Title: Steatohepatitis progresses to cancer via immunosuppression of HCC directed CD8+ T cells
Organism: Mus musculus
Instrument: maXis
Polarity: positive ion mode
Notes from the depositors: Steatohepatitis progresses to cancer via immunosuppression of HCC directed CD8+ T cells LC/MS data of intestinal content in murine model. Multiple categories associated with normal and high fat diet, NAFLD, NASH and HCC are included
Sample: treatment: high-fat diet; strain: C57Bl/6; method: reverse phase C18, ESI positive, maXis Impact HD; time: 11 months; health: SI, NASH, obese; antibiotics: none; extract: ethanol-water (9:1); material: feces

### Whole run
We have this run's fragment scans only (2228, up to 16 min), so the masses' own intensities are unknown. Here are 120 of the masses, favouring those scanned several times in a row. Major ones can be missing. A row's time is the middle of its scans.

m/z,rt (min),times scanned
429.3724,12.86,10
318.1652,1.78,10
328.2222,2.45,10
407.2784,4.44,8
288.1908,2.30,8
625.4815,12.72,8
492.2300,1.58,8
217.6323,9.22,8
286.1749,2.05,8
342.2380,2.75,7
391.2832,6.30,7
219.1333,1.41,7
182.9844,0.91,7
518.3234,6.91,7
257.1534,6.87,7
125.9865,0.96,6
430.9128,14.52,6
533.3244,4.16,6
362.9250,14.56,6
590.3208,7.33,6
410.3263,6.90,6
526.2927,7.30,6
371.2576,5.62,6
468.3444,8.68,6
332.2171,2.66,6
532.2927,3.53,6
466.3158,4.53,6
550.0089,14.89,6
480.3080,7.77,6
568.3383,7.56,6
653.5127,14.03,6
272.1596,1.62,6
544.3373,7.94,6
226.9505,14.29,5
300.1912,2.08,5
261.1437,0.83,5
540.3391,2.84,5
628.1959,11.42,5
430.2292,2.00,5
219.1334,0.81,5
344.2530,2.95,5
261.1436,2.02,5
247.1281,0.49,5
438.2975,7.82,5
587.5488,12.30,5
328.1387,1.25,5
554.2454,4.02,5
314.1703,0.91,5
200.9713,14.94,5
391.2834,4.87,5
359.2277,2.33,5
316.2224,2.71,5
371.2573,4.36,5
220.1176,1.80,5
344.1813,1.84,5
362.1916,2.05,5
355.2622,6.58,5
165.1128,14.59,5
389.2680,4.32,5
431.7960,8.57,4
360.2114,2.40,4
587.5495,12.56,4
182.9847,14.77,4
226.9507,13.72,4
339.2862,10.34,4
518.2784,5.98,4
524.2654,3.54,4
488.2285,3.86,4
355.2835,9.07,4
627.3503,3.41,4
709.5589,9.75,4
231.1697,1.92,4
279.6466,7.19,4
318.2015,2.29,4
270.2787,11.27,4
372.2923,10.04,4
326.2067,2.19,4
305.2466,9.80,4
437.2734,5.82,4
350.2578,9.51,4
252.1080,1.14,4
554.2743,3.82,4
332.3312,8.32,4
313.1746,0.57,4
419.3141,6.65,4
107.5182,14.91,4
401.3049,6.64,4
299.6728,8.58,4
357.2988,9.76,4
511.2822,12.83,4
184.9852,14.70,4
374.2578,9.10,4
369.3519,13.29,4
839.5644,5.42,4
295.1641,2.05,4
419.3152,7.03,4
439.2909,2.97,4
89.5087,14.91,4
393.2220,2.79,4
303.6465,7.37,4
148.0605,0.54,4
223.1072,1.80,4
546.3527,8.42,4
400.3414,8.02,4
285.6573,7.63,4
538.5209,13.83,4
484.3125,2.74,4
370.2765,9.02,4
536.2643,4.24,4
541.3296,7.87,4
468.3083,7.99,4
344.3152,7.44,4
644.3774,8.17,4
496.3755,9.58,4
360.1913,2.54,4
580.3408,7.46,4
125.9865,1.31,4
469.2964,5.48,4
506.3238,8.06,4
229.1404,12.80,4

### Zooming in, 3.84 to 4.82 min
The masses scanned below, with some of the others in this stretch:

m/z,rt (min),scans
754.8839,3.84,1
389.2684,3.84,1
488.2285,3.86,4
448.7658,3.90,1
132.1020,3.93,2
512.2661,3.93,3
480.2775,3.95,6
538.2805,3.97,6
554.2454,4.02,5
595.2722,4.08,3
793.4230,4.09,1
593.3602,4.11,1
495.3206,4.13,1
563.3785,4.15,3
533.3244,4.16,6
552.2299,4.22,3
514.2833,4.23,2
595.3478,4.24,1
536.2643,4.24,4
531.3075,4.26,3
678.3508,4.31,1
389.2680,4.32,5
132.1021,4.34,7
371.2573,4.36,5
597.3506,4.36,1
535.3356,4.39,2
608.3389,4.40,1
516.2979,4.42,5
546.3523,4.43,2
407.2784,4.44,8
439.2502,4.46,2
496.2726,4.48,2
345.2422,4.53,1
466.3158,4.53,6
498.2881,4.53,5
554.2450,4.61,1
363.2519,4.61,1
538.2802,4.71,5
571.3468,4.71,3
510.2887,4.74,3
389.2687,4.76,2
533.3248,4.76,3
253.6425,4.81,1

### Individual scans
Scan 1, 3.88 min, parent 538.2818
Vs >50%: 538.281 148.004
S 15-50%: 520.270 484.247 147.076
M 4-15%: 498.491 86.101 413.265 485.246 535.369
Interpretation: Ion formula probably C26H45NNaO7S+. Estimated probability 0.86. Class: Steroids and steroid derivatives.
Annotated peaks:
538.281 = precursor
520.270 = C26H43NNaO6S+ (loss of H2O)
148.004 = C2H7NNaO3S+

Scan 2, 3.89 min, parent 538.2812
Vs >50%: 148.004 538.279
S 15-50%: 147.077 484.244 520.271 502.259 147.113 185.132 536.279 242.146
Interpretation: The ion is C26H45NNaO7S+. Estimated probability 0.98. Class: Steroids and steroid derivatives.
Annotated peaks:
538.279 = precursor
520.271 = C26H43NNaO6S+ (loss of H2O)
185.132 = C14H17+
Chance of each structure for C26H45NO7S [M+Na]+:
Taurocholic acid, CC(CCC(=O)NCCS(=O)(=O)O)C1CCC2C3C(O)CC4CC(O)CCC4(C)C3CC(O)C12C (7%)
taurohyocholic acid, CC(CCC(=O)NCCS(=O)(=O)O)C1CCC2C3C(O)C(O)C4CC(O)CCC4(C)C3CCC12C (3%)
not listed (90%)

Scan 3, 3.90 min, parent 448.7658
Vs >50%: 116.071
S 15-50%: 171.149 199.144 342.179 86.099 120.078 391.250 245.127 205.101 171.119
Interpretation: Low-mass fragments fit 116.071 C5H10NO2+. No confident formula. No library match.

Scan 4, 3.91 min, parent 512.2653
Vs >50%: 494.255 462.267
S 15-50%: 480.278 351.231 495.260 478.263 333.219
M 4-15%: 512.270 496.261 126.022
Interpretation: Ion formula probably C26H42NO7S+.

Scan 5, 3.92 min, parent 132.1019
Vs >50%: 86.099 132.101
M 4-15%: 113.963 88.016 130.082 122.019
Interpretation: The ion is C6H14NO2+. A better scan would help confirm this.

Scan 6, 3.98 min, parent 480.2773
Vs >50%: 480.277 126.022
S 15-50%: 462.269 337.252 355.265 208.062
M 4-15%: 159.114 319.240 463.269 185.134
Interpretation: The ion is C26H42NO5S+. Estimated probability 1.00. Class: Steroids and steroid derivatives. Possibly formed in the source.
Annotated peaks:
480.277 = precursor
462.269 = C26H40NO4S+ (loss of H2O)
355.265 = C24H35O2+
337.252 = C24H33O+
126.022 = C2H8NO3S+

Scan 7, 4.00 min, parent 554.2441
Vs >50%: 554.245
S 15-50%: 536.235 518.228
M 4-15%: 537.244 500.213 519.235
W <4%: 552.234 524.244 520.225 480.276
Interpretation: Precursor loses H2O to 536.235, 3 H2O to 500.213. No confident formula. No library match.

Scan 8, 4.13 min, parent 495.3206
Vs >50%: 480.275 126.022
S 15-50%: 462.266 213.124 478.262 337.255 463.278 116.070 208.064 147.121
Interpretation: No confident formula. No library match.

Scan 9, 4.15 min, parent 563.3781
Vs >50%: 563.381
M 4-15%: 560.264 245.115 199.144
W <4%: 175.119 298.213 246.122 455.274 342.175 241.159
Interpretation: Ion formula probably C30H51N4O6+. A better scan would help confirm this.

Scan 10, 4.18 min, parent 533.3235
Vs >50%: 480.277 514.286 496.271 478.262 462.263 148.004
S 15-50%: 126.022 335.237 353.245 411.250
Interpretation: [M+NH4]+ of C26H45NO7S; a weak lead is Taurocholic acid, CC(CCC(=O)NCCS(=O)(=O)O)C1CCC2C3C(O)CC4CC(O)CCC4(C)C3CC(O)C12C or something close to it.

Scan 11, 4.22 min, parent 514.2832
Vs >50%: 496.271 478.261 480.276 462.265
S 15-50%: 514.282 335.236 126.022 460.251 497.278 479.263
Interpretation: Ion formula probably C26H44NO7S+.

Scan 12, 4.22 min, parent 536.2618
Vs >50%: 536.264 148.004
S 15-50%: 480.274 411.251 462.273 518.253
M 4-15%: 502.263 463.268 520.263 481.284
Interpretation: Likely formula C26H43NO7S ([M+Na]+, ion C26H43NNaO7S+). Estimated probability 0.74. Class: Steroids and steroid derivatives. A better scan would help confirm this.
Annotated peaks:
536.264 = precursor
480.274 = C24H43NNaO5S+ (loss of C2O2)
411.251 = C24H36NaO4+

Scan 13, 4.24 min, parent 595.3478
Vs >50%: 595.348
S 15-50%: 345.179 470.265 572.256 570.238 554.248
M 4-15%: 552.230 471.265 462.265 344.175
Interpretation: Ion formula probably C33H47N4O6+. Estimated probability 0.59. Class: Tetrapyrroles and derivatives.
Annotated peaks:
595.348 = precursor
470.265 = C26H36N3O5+
462.265 = C29H36NO4+
345.179 = C14H25N4O6+
344.175 = C19H24N2O4+•

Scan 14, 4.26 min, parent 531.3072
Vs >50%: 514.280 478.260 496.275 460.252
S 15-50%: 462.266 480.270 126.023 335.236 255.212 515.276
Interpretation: Comes out with scan 12, and the two masses fit one molecule, C26H43NO7S, as [M+Na]+ there and [M+NH4]+ here. So this ion is probably C26H47N2O7S+.

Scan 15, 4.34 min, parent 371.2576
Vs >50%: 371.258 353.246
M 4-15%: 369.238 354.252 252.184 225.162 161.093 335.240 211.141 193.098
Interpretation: The ion is C24H35O3+.

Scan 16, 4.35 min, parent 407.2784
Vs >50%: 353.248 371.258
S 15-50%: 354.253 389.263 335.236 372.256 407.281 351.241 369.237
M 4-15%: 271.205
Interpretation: Likely formula C24H38O5 ([M+H]+, ion C24H39O5+).

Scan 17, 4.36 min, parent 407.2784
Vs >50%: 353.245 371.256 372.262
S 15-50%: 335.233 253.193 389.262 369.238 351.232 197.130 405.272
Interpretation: The ion is C24H39O5+. Much of the strong signal is not assigned to this ion.

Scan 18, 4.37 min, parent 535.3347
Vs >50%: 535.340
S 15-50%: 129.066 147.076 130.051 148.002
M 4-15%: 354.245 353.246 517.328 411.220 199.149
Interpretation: Precursor loses H2O to 517.328. Low-mass fragments fit 129.066 C5H9N2O2+. No confident formula. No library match.

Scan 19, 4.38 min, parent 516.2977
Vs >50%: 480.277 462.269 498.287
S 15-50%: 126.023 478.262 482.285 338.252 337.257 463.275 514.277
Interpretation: Likely taurohyocholic acid, CC(CCC(=O)NCCS(=O)(=O)O)C1CCC2C3C(O)C(O)C4CC(O)CCC4(C)C3CCC12C or a close isomer (C26H45NO7S, [M+H]+). Estimated probability 0.75. Class: Steroids and steroid derivatives.
Annotated peaks:
480.277 = C26H42NO5S+ (loss of 2 H2O)
462.269 = C26H40NO4S+ (loss of 3 H2O)
338.252 = C20H36NOS+
337.257 = C21H37OS+
126.023 = C2H8NO3S+
Chance of each structure for C26H45NO7S [M+H]+:
taurohyocholic acid, CC(CCC(=O)NCCS(=O)(=O)O)C1CCC2C3C(O)C(O)C4CC(O)CCC4(C)C3CCC12C (24%)
CC(CCC(=O)NCCS(=O)(=O)O)C1CCC2C3CC(O)C4CC(O)CCC4(C)C3CC(O)C12C (5%)
CC(CCC(=O)NCCS(=O)(=O)O)C1CCC2C3(O)CCC4CC(O)CCC4(C)C3CC(O)C12C (3%)
not listed (68%)

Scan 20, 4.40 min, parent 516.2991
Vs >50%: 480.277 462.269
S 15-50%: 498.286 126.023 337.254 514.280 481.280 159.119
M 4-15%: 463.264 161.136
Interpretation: Likely formula C26H45NO7S ([M+H]+, ion C26H46NO7S+). Estimated probability 0.74. Class: Steroids and steroid derivatives. A better scan would help confirm this.
Annotated peaks:
480.277 = C26H42NO5S+ (loss of 2 H2O)
462.269 = C26H40NO4S+ (loss of 3 H2O)
337.254 = C24H33O+
161.136 = C9H21S+
126.023 = C2H8NO3S+
Chance of each structure for C26H45NO7S [M+H]+:
taurohyocholic acid, CC(CCC(=O)NCCS(=O)(=O)O)C1CCC2C3C(O)C(O)C4CC(O)CCC4(C)C3CCC12C (19%)
CC(CCC(=O)NCCS(=O)(=O)O)C1CCC2(O)C3C(O)CC4CC(O)CCC4(C)C3CCC12C (9%)
CC(CCC(=O)NCCS(=O)(=O)O)C1CCC2C3(O)CCC4CC(O)CCC4(C)C3CC(O)C12C (6%)
not listed (66%)

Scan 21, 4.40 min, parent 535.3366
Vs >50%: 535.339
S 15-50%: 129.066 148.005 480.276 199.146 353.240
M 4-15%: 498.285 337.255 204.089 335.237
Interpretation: Ion formula probably C29H47N2O7+.

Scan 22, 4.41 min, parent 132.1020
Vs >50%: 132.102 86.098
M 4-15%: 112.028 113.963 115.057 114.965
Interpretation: The ion is C6H14NO2+. A better scan would help confirm this.

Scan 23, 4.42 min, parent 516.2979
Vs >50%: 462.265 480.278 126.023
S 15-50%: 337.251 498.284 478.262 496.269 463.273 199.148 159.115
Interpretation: Likely formula C26H45NO7S ([M+H]+, ion C26H46NO7S+). Estimated probability 0.79. Class: Steroids and steroid derivatives.
Annotated peaks:
480.278 = C26H42NO5S+ (loss of 2 H2O)
463.273 = C23H43O7S+ (loss of C3H3N)
199.148 = C15H19+
126.023 = C2H8NO3S+
Chance of each structure for C26H45NO7S [M+H]+:
taurohyocholic acid, CC(CCC(=O)NCCS(=O)(=O)O)C1CCC2C3C(O)C(O)C4CC(O)CCC4(C)C3CCC12C (22%)
CC(CCC(=O)NCCS(=O)(=O)O)C1CCC2(O)C3C(O)CC4CC(O)CCC4(C)C3CCC12C (10%)
CC(CCC(=O)NCCS(=O)(=O)O)C1CCC2C3(O)CCC4CC(O)CCC4(C)C3CC(O)C12C (6%)
not listed (62%)

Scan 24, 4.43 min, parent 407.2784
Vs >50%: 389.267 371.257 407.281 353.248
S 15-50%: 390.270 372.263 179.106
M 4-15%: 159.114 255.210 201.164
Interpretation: The ion is C24H39O5+. A better scan would help confirm this.

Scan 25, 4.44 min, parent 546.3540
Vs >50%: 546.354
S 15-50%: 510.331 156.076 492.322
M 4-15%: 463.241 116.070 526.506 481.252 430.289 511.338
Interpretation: Ion formula probably C30H48N3O6+.

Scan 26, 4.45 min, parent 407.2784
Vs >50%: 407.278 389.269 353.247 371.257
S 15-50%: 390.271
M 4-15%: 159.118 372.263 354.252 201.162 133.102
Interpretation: [M+H]+ of C24H38O5; a weak lead is 3-Dehydrocholic acid, CC(CCC(=O)O)C1CCC2C3C(O)CC4CC(=O)CCC4(C)C3CC(O)C12C or something close to it. Estimated probability 0.51.
Annotated peaks:
407.278 = precursor
389.269 = C24H37O4+ (loss of H2O)
371.257 = C24H35O3+ (loss of 2 H2O)
353.247 = C24H33O2+ (loss of 3 H2O)
159.118 = C12H15+
Chance of each structure for C24H38O5 [M+H]+:
3-Dehydrocholic acid, CC(CCC(=O)O)C1CCC2C3C(O)CC4CC(=O)CCC4(C)C3CC(O)C12C (24%)
not listed (76%)

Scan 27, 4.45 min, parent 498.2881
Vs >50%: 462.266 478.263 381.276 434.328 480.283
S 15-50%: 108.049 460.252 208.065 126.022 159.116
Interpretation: Ion formula probably C26H44NO6S+.

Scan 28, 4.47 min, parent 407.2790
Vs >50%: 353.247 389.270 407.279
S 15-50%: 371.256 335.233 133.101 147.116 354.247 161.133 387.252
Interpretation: The ion is C24H39O5+. Estimated probability 1.00. Class: Steroids and steroid derivatives.
Annotated peaks:
407.279 = precursor
389.270 = C24H37O4+ (loss of H2O)
353.247 = C24H33O2+ (loss of 3 H2O)
161.133 = C12H17+
147.116 = C11H15+
133.101 = C10H13+

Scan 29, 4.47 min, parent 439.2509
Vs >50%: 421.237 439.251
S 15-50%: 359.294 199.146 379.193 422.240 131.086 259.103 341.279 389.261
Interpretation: Precursor loses SO3 to 359.294. Low-mass fragments fit 131.086 C10H11+. No confident formula. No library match.

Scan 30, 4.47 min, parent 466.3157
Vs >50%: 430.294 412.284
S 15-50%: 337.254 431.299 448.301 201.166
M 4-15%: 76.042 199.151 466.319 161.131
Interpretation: The ion is C26H44NO6+. A better scan would help confirm this. Estimated probability 0.97.
Annotated peaks:
466.319 = precursor
430.294 = C26H40NO4+ (loss of 2 H2O)
412.284 = C26H38NO3+ (loss of 3 H2O)
337.254 = C24H33O+
Chance of each structure for C26H43NO6 [M+H]+:
CC(CCC(=O)NCC(=O)O)C1CCC2C3(O)CCC4CC(O)CCC4(C)C3CC(O)C12C (6%)
glycohyocholic acid, CC(CCC(=O)NCC(=O)O)C1CCC2C3C(O)C(O)C4CC(O)CCC4(C)C3CCC12C (5%)
CC(CCC(=O)NCC(=O)O)C1CCC2C3CC(O)C4CC(O)CCC4(C)C3CC(O)C12C (4%)
not listed (85%)

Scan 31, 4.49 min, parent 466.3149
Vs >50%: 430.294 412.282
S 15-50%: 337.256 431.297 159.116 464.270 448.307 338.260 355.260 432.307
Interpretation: The ion is C26H44NO6+. Estimated probability 1.00.
Annotated peaks:
448.307 = C26H42NO5+ (loss of H2O)
430.294 = C26H40NO4+ (loss of 2 H2O)
412.282 = C23H40O6+•
338.260 = C24H34O+•
159.116 = C12H15+
Chance of each structure for C26H43NO6 [M+H]+:
glycohyocholic acid, CC(CCC(=O)NCC(=O)O)C1CCC2C3C(O)C(O)C4CC(O)CCC4(C)C3CCC12C (15%)
CC(CCC(=O)NCC(=O)O)C1CCC2C3(O)CCC4CC(O)CCC4(C)C3CC(O)C12C (5%)
not listed (80%)

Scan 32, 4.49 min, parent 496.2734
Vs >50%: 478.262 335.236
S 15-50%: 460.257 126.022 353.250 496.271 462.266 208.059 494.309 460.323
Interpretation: Ion formula probably C26H42NO6S+.

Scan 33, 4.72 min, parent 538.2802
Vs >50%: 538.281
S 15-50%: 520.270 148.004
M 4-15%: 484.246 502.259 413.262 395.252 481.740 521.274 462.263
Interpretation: Tentative: Taurocholic acid (C26H45NO7S, [M+Na]+), CC(CCC(=O)NCCS(=O)(=O)O)C1CCC2C3C(O)CC4CC(O)CCC4(C)C3CC(O)C12C, or a close isomer. The isomer (((3a,7a,14a)-3,7,14-trihydroxy-24-oxocholan-24-yl)amino)ethanesulfonic acid (CC(CCC(=O)NCCS(=O)(=O)O)C1CCC2(O)C3C(O)CC4CC(O)CCC4(C)C3CCC12C) fits about as well. (Lipids and lipid-like molecules / Steroids and steroid derivatives).
Annotated peaks:
538.281 = precursor
520.270 = C26H43NNaO6S+ (loss of H2O)
413.262 = C22H39NO4S+•

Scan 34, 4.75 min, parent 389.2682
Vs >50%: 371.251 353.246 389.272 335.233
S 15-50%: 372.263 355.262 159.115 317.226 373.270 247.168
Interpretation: No confident formula. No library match.

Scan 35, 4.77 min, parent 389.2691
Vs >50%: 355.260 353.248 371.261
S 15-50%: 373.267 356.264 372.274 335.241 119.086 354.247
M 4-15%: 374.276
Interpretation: Ion formula probably C24H37O4+. Much of the strong signal is not assigned to this ion.

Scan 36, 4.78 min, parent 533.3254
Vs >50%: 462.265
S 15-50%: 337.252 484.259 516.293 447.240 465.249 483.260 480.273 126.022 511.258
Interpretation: Comes out with scan 33, and together they fit one molecule, C26H45NO7S, as [M+Na]+ there and [M+NH4]+ here. [M+NH4]+ of C26H45NO7S; a weak lead is Taurocholic acid, CC(CCC(=O)NCCS(=O)(=O)O)C1CCC2C3C(O)CC4CC(O)CCC4(C)C3CC(O)C12C or something close to it.

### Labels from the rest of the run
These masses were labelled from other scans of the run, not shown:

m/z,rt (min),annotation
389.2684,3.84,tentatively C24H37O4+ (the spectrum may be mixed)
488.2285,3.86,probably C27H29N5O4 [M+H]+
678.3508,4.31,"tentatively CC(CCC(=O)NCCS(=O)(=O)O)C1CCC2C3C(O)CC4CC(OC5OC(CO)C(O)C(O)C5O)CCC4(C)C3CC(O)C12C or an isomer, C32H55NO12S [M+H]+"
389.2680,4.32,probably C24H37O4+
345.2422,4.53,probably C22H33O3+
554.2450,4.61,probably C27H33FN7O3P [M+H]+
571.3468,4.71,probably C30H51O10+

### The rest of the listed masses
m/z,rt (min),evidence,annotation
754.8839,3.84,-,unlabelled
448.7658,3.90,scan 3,unlabelled
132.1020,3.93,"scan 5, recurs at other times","probably C6H14NO2+ (perhaps background, or a peak's tail)"
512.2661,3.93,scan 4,tentatively C26H42NO7S+
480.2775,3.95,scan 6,C26H42NO5S+
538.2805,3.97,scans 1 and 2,tentatively C26H45NNaO7S+
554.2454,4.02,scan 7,unlabelled
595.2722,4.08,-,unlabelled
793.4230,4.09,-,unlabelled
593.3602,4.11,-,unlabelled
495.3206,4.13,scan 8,unlabelled
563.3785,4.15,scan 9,tentatively C30H51N4O6+
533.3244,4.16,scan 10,"tentatively Taurocholic acid or an isomer, C26H45NO7S [M+NH4]+"
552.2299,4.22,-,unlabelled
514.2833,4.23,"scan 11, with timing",probably [M+H]+ of the molecule that gives 536.2643 (C26H43NO7S)
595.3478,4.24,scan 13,tentatively C33H47N4O6+
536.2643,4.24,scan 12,probably C26H43NO7S [M+Na]+
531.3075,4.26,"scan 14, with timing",probably [M+NH4]+ of the molecule that gives 536.2643 (C26H43NO7S)
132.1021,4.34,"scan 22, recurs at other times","probably C6H14NO2+ (perhaps background, or a peak's tail)"
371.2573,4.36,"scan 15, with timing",probably [M+H-2H2O]+ of the molecule that gives 407.2784 (tentatively 3-Dehydrocholic acid or an isomer)
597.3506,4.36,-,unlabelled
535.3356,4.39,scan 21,tentatively C29H47N2O7+
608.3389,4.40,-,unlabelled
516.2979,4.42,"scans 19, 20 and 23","likely taurohyocholic acid or an isomer, C26H45NO7S [M+H]+"
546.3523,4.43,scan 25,tentatively C30H48N3O6+
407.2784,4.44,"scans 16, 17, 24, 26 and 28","tentatively 3-Dehydrocholic acid or an isomer, C24H38O5 [M+H]+"
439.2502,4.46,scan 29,unlabelled
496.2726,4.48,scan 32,tentatively C26H42NO6S+
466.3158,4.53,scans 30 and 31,probably C26H44NO6+
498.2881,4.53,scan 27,tentatively C26H44NO6S+
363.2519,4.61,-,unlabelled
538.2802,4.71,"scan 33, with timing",probably [M+Na]+ of the molecule that gives 533.3248 (tentatively Taurocholic acid or an isomer)
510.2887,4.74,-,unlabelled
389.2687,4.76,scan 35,tentatively C24H37O4+ (the spectrum may be mixed)
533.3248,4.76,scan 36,"tentatively Taurocholic acid or an isomer, C26H45NO7S [M+NH4]+"
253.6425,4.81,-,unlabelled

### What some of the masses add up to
- At 4.24 min, 3 masses probably come from one molecule, C26H43NO7S: 536.2643 [M+Na]+, 514.2833 [M+H]+ and 531.3075 [M+NH4]+.
- At 4.44 min, 2 masses probably come from one molecule, tentatively 3-Dehydrocholic acid or an isomer (C24H38O5): 407.2784 [M+H]+ and 371.2573 [M+H-2H2O]+.
- At 4.76 min, 2 masses probably come from one molecule, tentatively Taurocholic acid or an isomer (C26H45NO7S): 533.3248 [M+NH4]+ and 538.2802 [M+Na]+.